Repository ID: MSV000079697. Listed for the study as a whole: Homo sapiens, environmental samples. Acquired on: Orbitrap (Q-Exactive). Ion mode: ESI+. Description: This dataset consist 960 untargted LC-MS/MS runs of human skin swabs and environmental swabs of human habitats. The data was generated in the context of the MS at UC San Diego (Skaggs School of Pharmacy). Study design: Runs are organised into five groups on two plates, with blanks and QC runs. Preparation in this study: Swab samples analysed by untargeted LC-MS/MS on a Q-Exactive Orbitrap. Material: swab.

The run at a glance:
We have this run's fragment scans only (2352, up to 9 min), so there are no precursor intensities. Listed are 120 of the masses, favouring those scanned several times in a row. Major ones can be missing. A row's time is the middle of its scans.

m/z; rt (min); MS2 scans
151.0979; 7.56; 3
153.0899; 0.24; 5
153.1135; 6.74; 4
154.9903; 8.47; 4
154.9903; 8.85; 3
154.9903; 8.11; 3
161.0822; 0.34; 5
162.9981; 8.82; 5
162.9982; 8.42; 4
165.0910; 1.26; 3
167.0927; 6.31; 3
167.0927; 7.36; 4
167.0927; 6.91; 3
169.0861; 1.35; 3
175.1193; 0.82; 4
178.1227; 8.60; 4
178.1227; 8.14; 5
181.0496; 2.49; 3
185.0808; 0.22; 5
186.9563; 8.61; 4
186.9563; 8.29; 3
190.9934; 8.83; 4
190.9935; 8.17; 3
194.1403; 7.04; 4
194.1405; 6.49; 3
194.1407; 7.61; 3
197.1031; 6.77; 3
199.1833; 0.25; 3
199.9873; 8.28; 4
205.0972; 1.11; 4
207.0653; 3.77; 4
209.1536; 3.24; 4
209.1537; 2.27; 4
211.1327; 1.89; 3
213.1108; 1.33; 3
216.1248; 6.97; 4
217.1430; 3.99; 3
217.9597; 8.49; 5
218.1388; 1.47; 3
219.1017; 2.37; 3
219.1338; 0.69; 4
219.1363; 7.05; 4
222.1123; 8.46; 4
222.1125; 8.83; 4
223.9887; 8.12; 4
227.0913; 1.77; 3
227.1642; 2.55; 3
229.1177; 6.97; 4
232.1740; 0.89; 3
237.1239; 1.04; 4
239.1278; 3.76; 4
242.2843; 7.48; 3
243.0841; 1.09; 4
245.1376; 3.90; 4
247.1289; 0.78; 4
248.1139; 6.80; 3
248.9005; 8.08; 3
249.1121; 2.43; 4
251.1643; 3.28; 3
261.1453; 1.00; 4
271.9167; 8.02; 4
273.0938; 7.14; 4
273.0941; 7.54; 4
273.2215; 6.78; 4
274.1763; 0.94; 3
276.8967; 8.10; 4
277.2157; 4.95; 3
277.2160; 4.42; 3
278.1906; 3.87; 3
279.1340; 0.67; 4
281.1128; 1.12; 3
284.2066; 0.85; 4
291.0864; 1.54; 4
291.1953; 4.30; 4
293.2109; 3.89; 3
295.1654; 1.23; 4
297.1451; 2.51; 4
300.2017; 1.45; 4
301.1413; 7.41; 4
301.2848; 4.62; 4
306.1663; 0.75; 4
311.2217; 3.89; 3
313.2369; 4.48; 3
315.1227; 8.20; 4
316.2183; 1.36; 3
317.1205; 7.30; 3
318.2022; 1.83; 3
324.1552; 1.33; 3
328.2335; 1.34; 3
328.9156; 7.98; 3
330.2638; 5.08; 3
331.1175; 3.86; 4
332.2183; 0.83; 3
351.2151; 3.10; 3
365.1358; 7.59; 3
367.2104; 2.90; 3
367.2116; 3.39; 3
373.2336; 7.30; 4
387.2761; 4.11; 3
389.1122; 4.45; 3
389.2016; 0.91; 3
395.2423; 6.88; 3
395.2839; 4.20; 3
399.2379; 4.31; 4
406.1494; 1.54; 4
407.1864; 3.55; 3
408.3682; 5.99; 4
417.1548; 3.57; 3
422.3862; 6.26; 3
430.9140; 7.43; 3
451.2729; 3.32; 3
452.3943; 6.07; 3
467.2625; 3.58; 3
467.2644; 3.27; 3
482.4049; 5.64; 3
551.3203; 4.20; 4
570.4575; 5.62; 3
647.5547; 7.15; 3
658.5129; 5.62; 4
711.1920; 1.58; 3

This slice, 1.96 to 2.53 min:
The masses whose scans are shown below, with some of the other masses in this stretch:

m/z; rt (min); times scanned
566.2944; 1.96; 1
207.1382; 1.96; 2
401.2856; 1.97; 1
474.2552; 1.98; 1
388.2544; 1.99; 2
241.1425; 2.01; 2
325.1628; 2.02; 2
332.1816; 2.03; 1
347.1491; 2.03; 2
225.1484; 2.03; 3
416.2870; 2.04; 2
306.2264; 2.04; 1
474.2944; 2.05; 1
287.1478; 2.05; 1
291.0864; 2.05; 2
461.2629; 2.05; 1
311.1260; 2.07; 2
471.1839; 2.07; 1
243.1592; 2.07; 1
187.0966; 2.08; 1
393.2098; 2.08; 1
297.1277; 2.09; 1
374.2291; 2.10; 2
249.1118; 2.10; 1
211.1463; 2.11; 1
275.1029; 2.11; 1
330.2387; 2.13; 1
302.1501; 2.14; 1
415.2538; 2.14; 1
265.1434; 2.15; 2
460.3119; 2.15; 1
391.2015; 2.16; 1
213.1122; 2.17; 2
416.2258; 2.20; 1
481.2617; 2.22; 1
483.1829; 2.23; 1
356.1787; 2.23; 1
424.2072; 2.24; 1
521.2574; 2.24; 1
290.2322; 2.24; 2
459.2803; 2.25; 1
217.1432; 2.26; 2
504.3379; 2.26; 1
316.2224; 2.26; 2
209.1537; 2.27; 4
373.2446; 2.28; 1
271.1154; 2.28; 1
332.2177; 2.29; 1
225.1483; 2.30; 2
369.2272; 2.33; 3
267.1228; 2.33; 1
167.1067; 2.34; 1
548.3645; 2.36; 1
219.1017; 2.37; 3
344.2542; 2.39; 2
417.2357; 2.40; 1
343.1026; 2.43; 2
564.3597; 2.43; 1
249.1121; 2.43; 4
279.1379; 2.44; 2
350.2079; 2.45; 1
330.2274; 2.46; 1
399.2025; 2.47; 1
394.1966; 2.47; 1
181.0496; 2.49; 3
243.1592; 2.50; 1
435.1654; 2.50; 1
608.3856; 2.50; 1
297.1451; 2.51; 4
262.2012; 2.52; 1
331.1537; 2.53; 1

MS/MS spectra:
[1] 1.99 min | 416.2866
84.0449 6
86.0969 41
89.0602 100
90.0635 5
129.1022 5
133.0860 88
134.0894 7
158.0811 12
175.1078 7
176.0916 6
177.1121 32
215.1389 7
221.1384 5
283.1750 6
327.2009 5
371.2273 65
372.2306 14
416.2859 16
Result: Ion formula probably C18H42NO9+. Estimated probability 0.84. Class: Organooxygen compounds.
Peak formulas, by exact mass: 89.0602 = C4H9O2+ | 133.0860 = C6H13O3+ | 158.0811 = C7H12NO3+ | 176.0916 = C7H14NO4+ | 177.1121 = C8H17O4+ | 221.1384 = C10H21O5+ | 283.1750 = C12H27O7+ | 327.2009 = C14H31O8+ (loss of C4H11NO) | 371.2273 = C16H35O9+ (loss of C2H7N) | 416.2859 = C18H42NO9+ precursor

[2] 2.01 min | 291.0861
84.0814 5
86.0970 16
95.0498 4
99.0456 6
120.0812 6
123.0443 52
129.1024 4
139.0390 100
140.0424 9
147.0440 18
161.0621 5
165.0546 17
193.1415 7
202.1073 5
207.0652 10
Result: Small ions: 123.0443 C7H7O2+, 120.0812 C8H10N+, 86.0970 C5H12N+, 84.0814 C5H10N+.

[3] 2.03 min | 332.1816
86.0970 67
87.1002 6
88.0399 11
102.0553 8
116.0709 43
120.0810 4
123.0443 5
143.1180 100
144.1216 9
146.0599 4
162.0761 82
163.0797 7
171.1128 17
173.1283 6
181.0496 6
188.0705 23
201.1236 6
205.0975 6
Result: C14H26N3O6+; most likely C14H25N3O6 as [M+H]+. No structure assigned. Estimated probability 0.81.
Peak formulas, by exact mass: 86.0970 = C5H12N+ | 88.0399 = C3H6NO2+ | 102.0553 = C4H8NO2+ | 116.0709 = C5H10NO2+ | 120.0810 = C8H10N+ | 123.0443 = C7H7O2+ | 143.1180 = C7H15N2O+ | 146.0599 = C9H8NO+ | 162.0761 = C6H12NO4+ | 171.1128 = C8H15N2O2+ | 173.1283 = C8H17N2O2+ | 181.0496 = C9H9O4+ | 188.0705 = C11H10NO2+ | 201.1236 = C9H17N2O3+ | 205.0975 = C11H13N2O2+

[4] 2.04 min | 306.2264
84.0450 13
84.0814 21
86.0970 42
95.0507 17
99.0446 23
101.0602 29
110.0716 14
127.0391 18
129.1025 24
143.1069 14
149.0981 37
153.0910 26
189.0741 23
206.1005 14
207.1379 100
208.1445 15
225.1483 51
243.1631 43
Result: Ion formula probably C15H32NO5+. Estimated probability 0.59.
Peak formulas, by exact mass: 99.0446 = C5H7O2+ | 101.0602 = C5H9O2+ | 127.0391 = C6H7O3+ | 143.1069 = C8H15O2+ | 153.0910 = C9H13O2+ | 207.1379 = C13H19O2+ | 225.1483 = C13H21O3+

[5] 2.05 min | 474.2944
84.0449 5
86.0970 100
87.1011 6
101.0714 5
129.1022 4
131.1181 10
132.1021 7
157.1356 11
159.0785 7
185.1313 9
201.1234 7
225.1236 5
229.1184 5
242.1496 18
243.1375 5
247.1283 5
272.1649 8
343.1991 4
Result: Ion formula probably C21H40N5O7+. A better scan would help confirm this. Estimated probability 0.56.
Peak formulas, by exact mass: 84.0449 = C4H6NO+ | 86.0970 = C5H12N+ | 101.0714 = C4H9N2O+ | 129.1022 = C6H13N2O+ | 131.1181 = C6H15N2O+ | 132.1021 = C6H14NO2+ | 201.1234 = C9H17N2O3+ | 225.1236 = C11H17N2O3+ | 229.1184 = C10H17N2O4+ | 242.1496 = C11H20N3O3+ | 243.1375 = C16H19O2+ | 247.1283 = C10H19N2O5+

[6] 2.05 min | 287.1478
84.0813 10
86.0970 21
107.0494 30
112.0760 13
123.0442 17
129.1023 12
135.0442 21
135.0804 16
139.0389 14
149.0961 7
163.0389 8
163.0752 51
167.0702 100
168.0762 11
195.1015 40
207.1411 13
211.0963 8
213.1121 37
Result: Small ions: 129.1023 C6H13N2O+, 123.0442 C7H7O2+, 112.0760 C6H10NO+, 107.0494 C7H7O+, 86.0970 C5H12N+, 84.0813 C5H10N+.

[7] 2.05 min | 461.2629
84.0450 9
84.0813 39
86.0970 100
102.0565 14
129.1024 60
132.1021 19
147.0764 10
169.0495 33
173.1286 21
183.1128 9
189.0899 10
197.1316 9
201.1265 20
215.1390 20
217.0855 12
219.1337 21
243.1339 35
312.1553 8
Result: Small ions: 147.0764 C5H11N2O3+, 132.1021 C6H14NO2+, 129.1024 C6H13N2O+, 86.0970 C5H12N+, 84.0813 C5H10N+, 84.0450 C4H6NO+.

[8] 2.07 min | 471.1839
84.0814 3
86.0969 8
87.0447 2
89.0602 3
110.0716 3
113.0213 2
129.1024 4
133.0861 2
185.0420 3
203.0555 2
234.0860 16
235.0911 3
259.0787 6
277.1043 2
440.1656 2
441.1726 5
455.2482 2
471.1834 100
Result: Precursor loses CH2O to 441.1726. Small ions: 133.0861 C6H13O3+, 129.1024 C6H13N2O+, 89.0602 C4H9O2+, 87.0447 C4H7O2+, 86.0969 C5H12N+, 84.0814 C5H10N+.

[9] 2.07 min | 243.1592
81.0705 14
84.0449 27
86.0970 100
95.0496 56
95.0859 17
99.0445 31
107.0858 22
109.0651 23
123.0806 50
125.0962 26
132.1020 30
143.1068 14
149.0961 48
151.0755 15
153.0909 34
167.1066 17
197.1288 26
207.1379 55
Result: Precursor loses 2 H2O to 207.1379. Small ions: 143.1068 C8H15O2+, 125.0962 C8H13O+, 123.0806 C8H11O+, 109.0651 C7H9O+, 107.0858 C8H11+, 99.0445 C5H7O2+, 95.0859 C7H11+, 95.0496 C6H7O+, 86.0970 C5H12N+, 81.0705 C6H9+.

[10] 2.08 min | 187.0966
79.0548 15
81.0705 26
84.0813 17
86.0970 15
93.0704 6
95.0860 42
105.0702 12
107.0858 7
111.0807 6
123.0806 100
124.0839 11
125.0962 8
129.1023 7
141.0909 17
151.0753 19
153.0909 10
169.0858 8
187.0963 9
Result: Precursor loses 2 H2O to 151.0753, CH2O2 to 141.0909, CH2O2 + H2O to 123.0806. Small ions: 125.0962 C8H13O+, 123.0806 C8H11O+, 111.0807 C7H11O+, 107.0858 C8H11+, 95.0860 C7H11+, 93.0704 C7H9+, 84.0813 C5H10N+, 81.0705 C6H9+, 79.0548 C6H7+.

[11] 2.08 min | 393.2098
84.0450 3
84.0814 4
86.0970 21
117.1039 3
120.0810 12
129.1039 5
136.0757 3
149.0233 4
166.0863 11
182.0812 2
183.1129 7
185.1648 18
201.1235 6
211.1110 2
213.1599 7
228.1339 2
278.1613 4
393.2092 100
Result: Small ions: 120.0810 C8H10N+, 86.0970 C5H12N+, 84.0814 C5H10N+, 84.0450 C4H6NO+.

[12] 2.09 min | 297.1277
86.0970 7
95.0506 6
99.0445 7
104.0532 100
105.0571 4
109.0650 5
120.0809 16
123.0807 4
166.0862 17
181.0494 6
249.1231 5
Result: Tentatively H-Met-Phe-OH, CSCCC(N)C(=O)NC(Cc1ccccc1)C(=O)O or a related isomer (C14H20N2O3S, [M+H]+). Estimated probability 0.67. Class: Carboxylic acids and derivatives.
Peak formulas, by exact mass: 86.0970 = C5H12N+ | 99.0445 = C5H7O2+ | 104.0532 = C4H10NS+ | 109.0650 = C7H9O+ | 120.0809 = C8H10N+ | 123.0807 = C8H11O+ | 166.0862 = C9H12NO2+ | 249.1231 = C13H17N2O3+ (loss of CH4S)

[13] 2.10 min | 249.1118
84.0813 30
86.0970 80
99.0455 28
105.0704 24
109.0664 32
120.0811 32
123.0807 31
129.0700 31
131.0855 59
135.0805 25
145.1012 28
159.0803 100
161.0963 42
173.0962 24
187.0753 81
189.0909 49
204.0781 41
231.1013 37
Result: Precursor loses H2O to 231.1013, C2H4O2 to 189.0909. Small ions: 145.1012 C11H13+, 131.0855 C10H11+, 129.0700 C10H9+, 123.0807 C8H11O+, 120.0811 C8H10N+, 105.0704 C8H9+, 86.0970 C5H12N+, 84.0813 C5H10N+.

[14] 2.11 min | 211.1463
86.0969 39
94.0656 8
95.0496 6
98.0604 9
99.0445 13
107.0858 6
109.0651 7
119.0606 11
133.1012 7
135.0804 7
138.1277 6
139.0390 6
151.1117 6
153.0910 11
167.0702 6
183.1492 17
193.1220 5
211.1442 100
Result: Ion formula probably C11H19N2O2+. Estimated probability 0.87.
Peak formulas, by exact mass: 86.0969 = C5H12N+ | 94.0656 = C6H8N+ | 95.0496 = C6H7O+ | 98.0604 = C5H8NO+ | 99.0445 = C5H7O2+ | 107.0858 = C8H11+ | 109.0651 = C7H9O+ | 133.1012 = C10H13+ (loss of CH6N2O2) | 135.0804 = C9H11O+ (loss of C2H8N2O) | 138.1277 = C9H16N+ (loss of C2H3NO2) | 151.1117 = C10H15O+ (loss of CH4N2O) | 153.0910 = C9H13O2+ (loss of C2H6N2) | 183.1492 = C10H19N2O+ (loss of CO) | 211.1442 = C11H19N2O2+ precursor

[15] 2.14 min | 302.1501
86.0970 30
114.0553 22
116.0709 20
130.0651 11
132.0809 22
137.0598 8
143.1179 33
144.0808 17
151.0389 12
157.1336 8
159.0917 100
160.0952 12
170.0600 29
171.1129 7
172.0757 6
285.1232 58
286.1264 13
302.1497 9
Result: Likely trp-pro, NC(Cc1c[nH]c2ccccc12)C(=O)N1CCCC1C(=O)O or a close isomer (C16H19N3O3, [M+H]+). Estimated probability 0.78. Class: Carboxylic acids and derivatives.
Peak formulas, by exact mass: 86.0970 = C5H12N+ | 114.0553 = C5H8NO2+ | 116.0709 = C5H10NO2+ | 130.0651 = C9H8N+ | 132.0809 = C9H10N+ | 137.0598 = C8H9O2+ | 143.1179 = C7H15N2O+ | 144.0808 = C10H10N+ | 151.0389 = C8H7O3+ | 159.0917 = C10H11N2+ | 170.0600 = C11H8NO+ | 171.1129 = C8H15N2O2+ | 172.0757 = C11H10NO+ | 285.1232 = C16H17N2O3+ (loss of NH3) | 302.1497 = C16H20N3O3+ precursor

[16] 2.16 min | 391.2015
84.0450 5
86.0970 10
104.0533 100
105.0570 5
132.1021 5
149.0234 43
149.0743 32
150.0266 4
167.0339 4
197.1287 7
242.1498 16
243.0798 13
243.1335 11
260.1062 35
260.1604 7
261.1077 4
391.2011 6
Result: Small ions: 86.0970 C5H12N+. Candidate ion formulas, none certain: C16H31N4O5S+, score 0.38.

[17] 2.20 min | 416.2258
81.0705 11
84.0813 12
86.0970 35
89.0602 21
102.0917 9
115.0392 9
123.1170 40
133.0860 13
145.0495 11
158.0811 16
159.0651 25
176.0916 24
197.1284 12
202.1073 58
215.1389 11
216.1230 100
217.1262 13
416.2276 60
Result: C20H34NO8+; most likely C20H33NO8 as [M+H]+. No structure assigned. A better scan would help confirm this. Estimated probability 0.76.
Peak formulas, by exact mass: 81.0705 = C6H9+ | 84.0813 = C5H10N+ | 86.0970 = C5H12N+ | 89.0602 = C4H9O2+ | 102.0917 = C5H12NO+ | 115.0392 = C5H7O3+ | 123.1170 = C9H15+ | 133.0860 = C6H13O3+ | 145.0495 = C6H9O4+ | 158.0811 = C7H12NO3+ | 159.0651 = C7H11O4+ | 176.0916 = C7H14NO4+ | 202.1073 = C9H16NO4+ | 216.1230 = C10H18NO4+ | 416.2276 = C20H34NO8+ precursor

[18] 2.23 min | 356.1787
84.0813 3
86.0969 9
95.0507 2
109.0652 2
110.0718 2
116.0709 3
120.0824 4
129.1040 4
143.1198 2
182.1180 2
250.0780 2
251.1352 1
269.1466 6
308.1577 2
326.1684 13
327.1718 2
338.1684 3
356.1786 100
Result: Ion formula probably C14H27N3NaO6+. Estimated probability 0.59.
Chance of each structure for C14H27N3O6 [M+Na]+: Ile-Thr-Thr, CCC(C)C(N)C(=O)NC(C(=O)NC(C(=O)O)C(C)O)C(C)O: 0.06 | Leu-Thr-Thr, CC(C)CC(N)C(=O)NC(C(=O)NC(C(=O)O)C(C)O)C(C)O: 0.04 | something else: 0.90
Peak formulas, by exact mass: 84.0813 = C5H10N+ | 86.0969 = C5H12N+ | 109.0652 = C7H9O+ | 110.0718 = C5H8N3+ | 116.0709 = C5H10NO2+ | 182.1180 = C10H16NO2+ | 269.1466 = C11H22N2NaO4+ (loss of C3H5NO2) | 308.1577 = C13H23N3NaO4+ (loss of CH4O2) | 326.1684 = C13H25N3NaO5+ (loss of CH2O) | 338.1684 = C14H25N3NaO5+ (loss of H2O) | 356.1786 = C14H27N3NaO6+ precursor

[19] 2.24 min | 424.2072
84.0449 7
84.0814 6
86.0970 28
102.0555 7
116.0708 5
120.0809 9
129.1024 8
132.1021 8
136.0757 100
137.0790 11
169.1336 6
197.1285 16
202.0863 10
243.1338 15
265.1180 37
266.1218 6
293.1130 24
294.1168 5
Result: Tentatively Tyr-Leu-Glu, CC(C)CC(NC(=O)C(N)Cc1ccc(O)cc1)C(=O)NC(CCC(=O)O)C(=O)O or a related isomer (C20H29N3O7, [M+H]+). Estimated probability 0.51.
Peak formulas, by exact mass: 84.0449 = C4H6NO+ | 84.0814 = C5H10N+ | 86.0970 = C5H12N+ | 102.0555 = C4H8NO2+ | 116.0708 = C5H10NO2+ | 120.0809 = C8H10N+ | 129.1024 = C6H13N2O+ | 132.1021 = C6H14NO2+ | 136.0757 = C8H10NO+ | 169.1336 = C9H17N2O+ | 197.1285 = C10H17N2O2+ | 202.0863 = C12H12NO2+ | 243.1338 = C11H19N2O4+ | 265.1180 = C13H17N2O4+ | 293.1130 = C14H17N2O5+

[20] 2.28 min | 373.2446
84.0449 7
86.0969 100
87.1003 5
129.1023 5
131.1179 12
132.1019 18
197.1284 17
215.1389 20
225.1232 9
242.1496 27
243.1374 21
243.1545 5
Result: Tentatively Gln-Leu-Ile, CCC(C)C(NC(=O)C(CC(C)C)NC(=O)C(N)CCC(N)=O)C(=O)O or a related isomer (C17H32N4O5, [M+H]+). Estimated probability 0.51. Class: Carboxylic acids and derivatives.
Peak formulas, by exact mass: 84.0449 = C4H6NO+ | 86.0969 = C5H12N+ | 129.1023 = C6H13N2O+ | 131.1179 = C6H15N2O+ | 132.1019 = C6H14NO2+ | 197.1284 = C10H17N2O2+ | 215.1389 = C10H19N2O3+ | 225.1232 = C11H17N2O3+ | 242.1496 = C11H20N3O3+

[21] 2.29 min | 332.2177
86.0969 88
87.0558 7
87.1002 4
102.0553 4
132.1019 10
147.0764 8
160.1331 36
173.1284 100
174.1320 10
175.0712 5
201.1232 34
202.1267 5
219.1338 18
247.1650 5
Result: C15H30N3O5+; most likely C15H29N3O5 as [M+H]+. No structure assigned. Estimated probability 0.78.
Peak formulas, by exact mass: 86.0969 = C5H12N+ | 87.0558 = C3H7N2O+ | 102.0553 = C4H8NO2+ | 132.1019 = C6H14NO2+ | 147.0764 = C5H11N2O3+ | 160.1331 = C8H18NO2+ | 173.1284 = C8H17N2O2+ | 175.0712 = C6H11N2O4+ | 201.1232 = C9H17N2O3+ | 219.1338 = C9H19N2O4+ | 247.1650 = C11H23N2O4+ (loss of C4H7NO)

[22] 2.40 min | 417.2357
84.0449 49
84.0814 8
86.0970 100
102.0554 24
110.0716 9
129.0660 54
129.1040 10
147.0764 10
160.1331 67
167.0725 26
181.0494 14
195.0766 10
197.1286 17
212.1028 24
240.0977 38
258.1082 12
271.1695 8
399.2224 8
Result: Ion formula probably C18H33N4O7+. Estimated probability 0.58.
Peak formulas, by exact mass: 84.0449 = C4H6NO+ | 84.0814 = C5H10N+ | 86.0970 = C5H12N+ | 102.0554 = C4H8NO2+ | 110.0716 = C5H8N3+ | 129.0660 = C5H9N2O2+ | 147.0764 = C5H11N2O3+ | 160.1331 = C8H18NO2+ | 167.0725 = C12H9N+• | 181.0494 = C9H9O4+ | 195.0766 = C9H11N2O3+ | 197.1286 = C10H17N2O2+ | 212.1028 = C9H14N3O3+ | 240.0977 = C10H14N3O4+ | 258.1082 = C10H16N3O5+ | 399.2224 = C18H31N4O6+ (loss of H2O)

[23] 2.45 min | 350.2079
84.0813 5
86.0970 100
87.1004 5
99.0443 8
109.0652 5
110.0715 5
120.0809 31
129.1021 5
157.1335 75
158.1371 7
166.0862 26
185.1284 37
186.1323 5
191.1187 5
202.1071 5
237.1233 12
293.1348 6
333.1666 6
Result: Likely Ile-Ala-Phe, CCC(C)C(N)C(=O)NC(C)C(=O)NC(Cc1ccccc1)C(=O)O or a close isomer (C18H27N3O4, [M+H]+). Estimated probability 0.70. Class: Polypeptides.
Peak formulas, by exact mass: 84.0813 = C5H10N+ | 86.0970 = C5H12N+ | 99.0443 = C5H7O2+ | 109.0652 = C7H9O+ | 110.0715 = C5H8N3+ | 120.0809 = C8H10N+ | 129.1021 = C6H13N2O+ | 157.1335 = C8H17N2O+ | 166.0862 = C9H12NO2+ | 185.1284 = C9H17N2O2+ | 191.1187 = C11H15N2O+ | 202.1071 = C9H16NO4+ | 237.1233 = C12H17N2O3+

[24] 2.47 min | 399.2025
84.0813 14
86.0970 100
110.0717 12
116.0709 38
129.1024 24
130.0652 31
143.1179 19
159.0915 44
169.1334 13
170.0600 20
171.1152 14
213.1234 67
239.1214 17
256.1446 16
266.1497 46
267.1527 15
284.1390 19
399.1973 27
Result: Tentatively NC(Cc1c[nH]c2ccccc12)C(=O)N1CCCC1C(=O)N1CCCC1C(=O)O or a related isomer (C21H26N4O4, [M+H]+). Estimated probability 0.52.
Chance of each structure for C21H26N4O4 [M+H]+: NC(Cc1c[nH]c2ccccc12)C(=O)N1CCCC1C(=O)N1CCCC1C(=O)O: 0.41 | something else: 0.59
Peak formulas, by exact mass: 84.0813 = C5H10N+ | 86.0970 = C5H12N+ | 110.0717 = C5H8N3+ | 116.0709 = C5H10NO2+ | 129.1024 = C6H13N2O+ | 130.0652 = C9H8N+ | 143.1179 = C7H15N2O+ | 159.0915 = C10H11N2+ | 169.1334 = C9H17N2O+ | 170.0600 = C11H8NO+ | 213.1234 = C10H17N2O3+ | 256.1446 = C15H18N3O+ | 266.1497 = C13H20N3O3+ | 284.1390 = C16H18N3O2+

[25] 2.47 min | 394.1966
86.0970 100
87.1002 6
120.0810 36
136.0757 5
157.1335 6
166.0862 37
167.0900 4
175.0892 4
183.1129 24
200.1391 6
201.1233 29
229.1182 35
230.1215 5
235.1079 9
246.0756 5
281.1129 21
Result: C19H28N3O6+; most likely C19H27N3O6 as [M+H]+. No structure assigned. Estimated probability 0.98.
Peak formulas, by exact mass: 86.0970 = C5H12N+ | 120.0810 = C8H10N+ | 136.0757 = C8H10NO+ | 157.1335 = C8H17N2O+ | 166.0862 = C9H12NO2+ | 183.1129 = C9H15N2O2+ | 200.1391 = C9H18N3O2+ | 201.1233 = C9H17N2O3+ | 229.1182 = C10H17N2O4+ | 235.1079 = C12H15N2O3+ | 246.0756 = C13H12NO4+ | 281.1129 = C13H17N2O5+

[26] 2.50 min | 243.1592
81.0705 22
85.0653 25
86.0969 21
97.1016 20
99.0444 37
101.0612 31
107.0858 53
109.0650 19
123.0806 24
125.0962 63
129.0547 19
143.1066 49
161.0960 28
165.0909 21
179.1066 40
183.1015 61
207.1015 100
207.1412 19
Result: Precursor loses C6H10O4 to 97.1016. Small ions: 129.0547 C6H9O3+, 125.0962 C8H13O+, 123.0806 C8H11O+, 109.0650 C7H9O+, 107.0858 C8H11+, 99.0444 C5H7O2+, 97.1016 C7H13+, 86.0969 C5H12N+, 85.0653 C5H9O+, 81.0705 C6H9+.

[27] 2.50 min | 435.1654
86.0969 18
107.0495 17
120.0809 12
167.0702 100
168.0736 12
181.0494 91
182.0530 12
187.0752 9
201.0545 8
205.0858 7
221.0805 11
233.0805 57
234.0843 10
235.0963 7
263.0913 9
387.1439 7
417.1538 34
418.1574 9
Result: Precursor loses H2O to 417.1538. Small ions: 120.0809 C8H10N+, 107.0495 C7H7O+, 86.0969 C5H12N+.

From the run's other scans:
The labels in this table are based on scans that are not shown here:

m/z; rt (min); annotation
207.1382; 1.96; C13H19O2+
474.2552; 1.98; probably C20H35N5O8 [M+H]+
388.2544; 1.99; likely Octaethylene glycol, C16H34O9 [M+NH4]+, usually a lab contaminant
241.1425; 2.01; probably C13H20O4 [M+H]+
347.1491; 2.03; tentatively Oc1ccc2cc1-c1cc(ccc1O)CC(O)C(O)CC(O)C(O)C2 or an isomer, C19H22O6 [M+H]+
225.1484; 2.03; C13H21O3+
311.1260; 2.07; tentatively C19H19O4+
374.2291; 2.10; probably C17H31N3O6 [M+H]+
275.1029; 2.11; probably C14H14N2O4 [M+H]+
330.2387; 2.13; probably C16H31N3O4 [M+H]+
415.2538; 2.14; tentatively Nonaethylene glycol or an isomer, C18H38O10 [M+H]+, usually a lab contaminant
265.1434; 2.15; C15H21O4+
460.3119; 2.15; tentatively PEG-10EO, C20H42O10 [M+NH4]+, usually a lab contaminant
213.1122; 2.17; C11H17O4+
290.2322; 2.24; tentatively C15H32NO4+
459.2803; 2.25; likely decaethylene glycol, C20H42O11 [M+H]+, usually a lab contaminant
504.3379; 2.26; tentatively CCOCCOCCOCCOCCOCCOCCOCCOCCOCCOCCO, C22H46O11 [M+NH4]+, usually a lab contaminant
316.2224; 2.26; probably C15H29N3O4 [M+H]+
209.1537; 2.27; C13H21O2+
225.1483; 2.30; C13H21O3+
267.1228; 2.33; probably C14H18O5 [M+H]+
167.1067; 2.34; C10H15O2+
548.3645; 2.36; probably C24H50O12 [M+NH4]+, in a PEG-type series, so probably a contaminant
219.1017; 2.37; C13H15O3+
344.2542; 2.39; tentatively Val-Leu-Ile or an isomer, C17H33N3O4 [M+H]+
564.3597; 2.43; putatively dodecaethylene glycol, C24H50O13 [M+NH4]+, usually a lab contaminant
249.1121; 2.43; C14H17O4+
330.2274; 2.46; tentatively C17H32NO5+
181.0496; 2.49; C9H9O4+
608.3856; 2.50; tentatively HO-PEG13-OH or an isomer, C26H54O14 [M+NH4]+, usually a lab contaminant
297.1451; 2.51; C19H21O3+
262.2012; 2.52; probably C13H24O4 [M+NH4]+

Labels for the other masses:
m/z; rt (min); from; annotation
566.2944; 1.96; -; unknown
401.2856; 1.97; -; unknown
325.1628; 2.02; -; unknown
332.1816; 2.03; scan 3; probably C14H25N3O6 [M+H]+
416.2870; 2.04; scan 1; tentatively C18H42NO9+, in a PEG-type series, so probably a contaminant
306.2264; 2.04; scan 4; tentatively C15H32NO5+
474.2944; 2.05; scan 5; tentatively C21H40N5O7+
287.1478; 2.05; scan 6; unknown
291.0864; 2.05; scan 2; unknown
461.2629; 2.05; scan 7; unknown
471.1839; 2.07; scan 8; unknown
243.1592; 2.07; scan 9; unknown
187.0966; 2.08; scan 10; unknown
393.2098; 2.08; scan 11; unknown
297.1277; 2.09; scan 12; tentatively H-Met-Phe-OH or an isomer, C14H20N2O3S [M+H]+
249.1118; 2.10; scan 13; unknown
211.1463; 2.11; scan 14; tentatively C11H19N2O2+
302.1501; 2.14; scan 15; likely trp-pro or an isomer, C16H19N3O3 [M+H]+
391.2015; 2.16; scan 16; unknown
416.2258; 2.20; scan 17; probably C20H33NO8 [M+H]+
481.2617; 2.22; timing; probably [M+Na]+ of the molecule that gives 459.2803 (likely decaethylene glycol), usually a lab contaminant
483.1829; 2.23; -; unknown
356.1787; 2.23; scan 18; tentatively C14H27N3NaO6+
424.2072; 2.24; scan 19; tentatively Tyr-Leu-Glu or an isomer, C20H29N3O7 [M+H]+
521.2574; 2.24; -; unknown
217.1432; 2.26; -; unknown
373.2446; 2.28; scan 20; tentatively Gln-Leu-Ile or an isomer, C17H32N4O5 [M+H]+
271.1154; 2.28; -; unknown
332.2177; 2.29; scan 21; probably C15H29N3O5 [M+H]+
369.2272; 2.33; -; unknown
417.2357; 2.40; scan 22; tentatively C18H33N4O7+
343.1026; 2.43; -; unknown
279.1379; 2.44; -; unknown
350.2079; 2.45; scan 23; likely Ile-Ala-Phe or an isomer, C18H27N3O4 [M+H]+
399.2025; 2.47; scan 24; tentatively NC(Cc1c[nH]c2ccccc12)C(=O)N1CCCC1C(=O)N1CCCC1C(=O)O or an isomer, C21H26N4O4 [M+H]+
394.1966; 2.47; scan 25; probably C19H27N3O6 [M+H]+
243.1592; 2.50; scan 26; unknown
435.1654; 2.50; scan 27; unknown
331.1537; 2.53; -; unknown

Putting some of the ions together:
- At 2.25 min, 2 masses probably come from one molecule, likely decaethylene glycol (C20H42O11), usually a lab contaminant: 459.2803 [M+H]+ and 481.2617 [M+Na]+.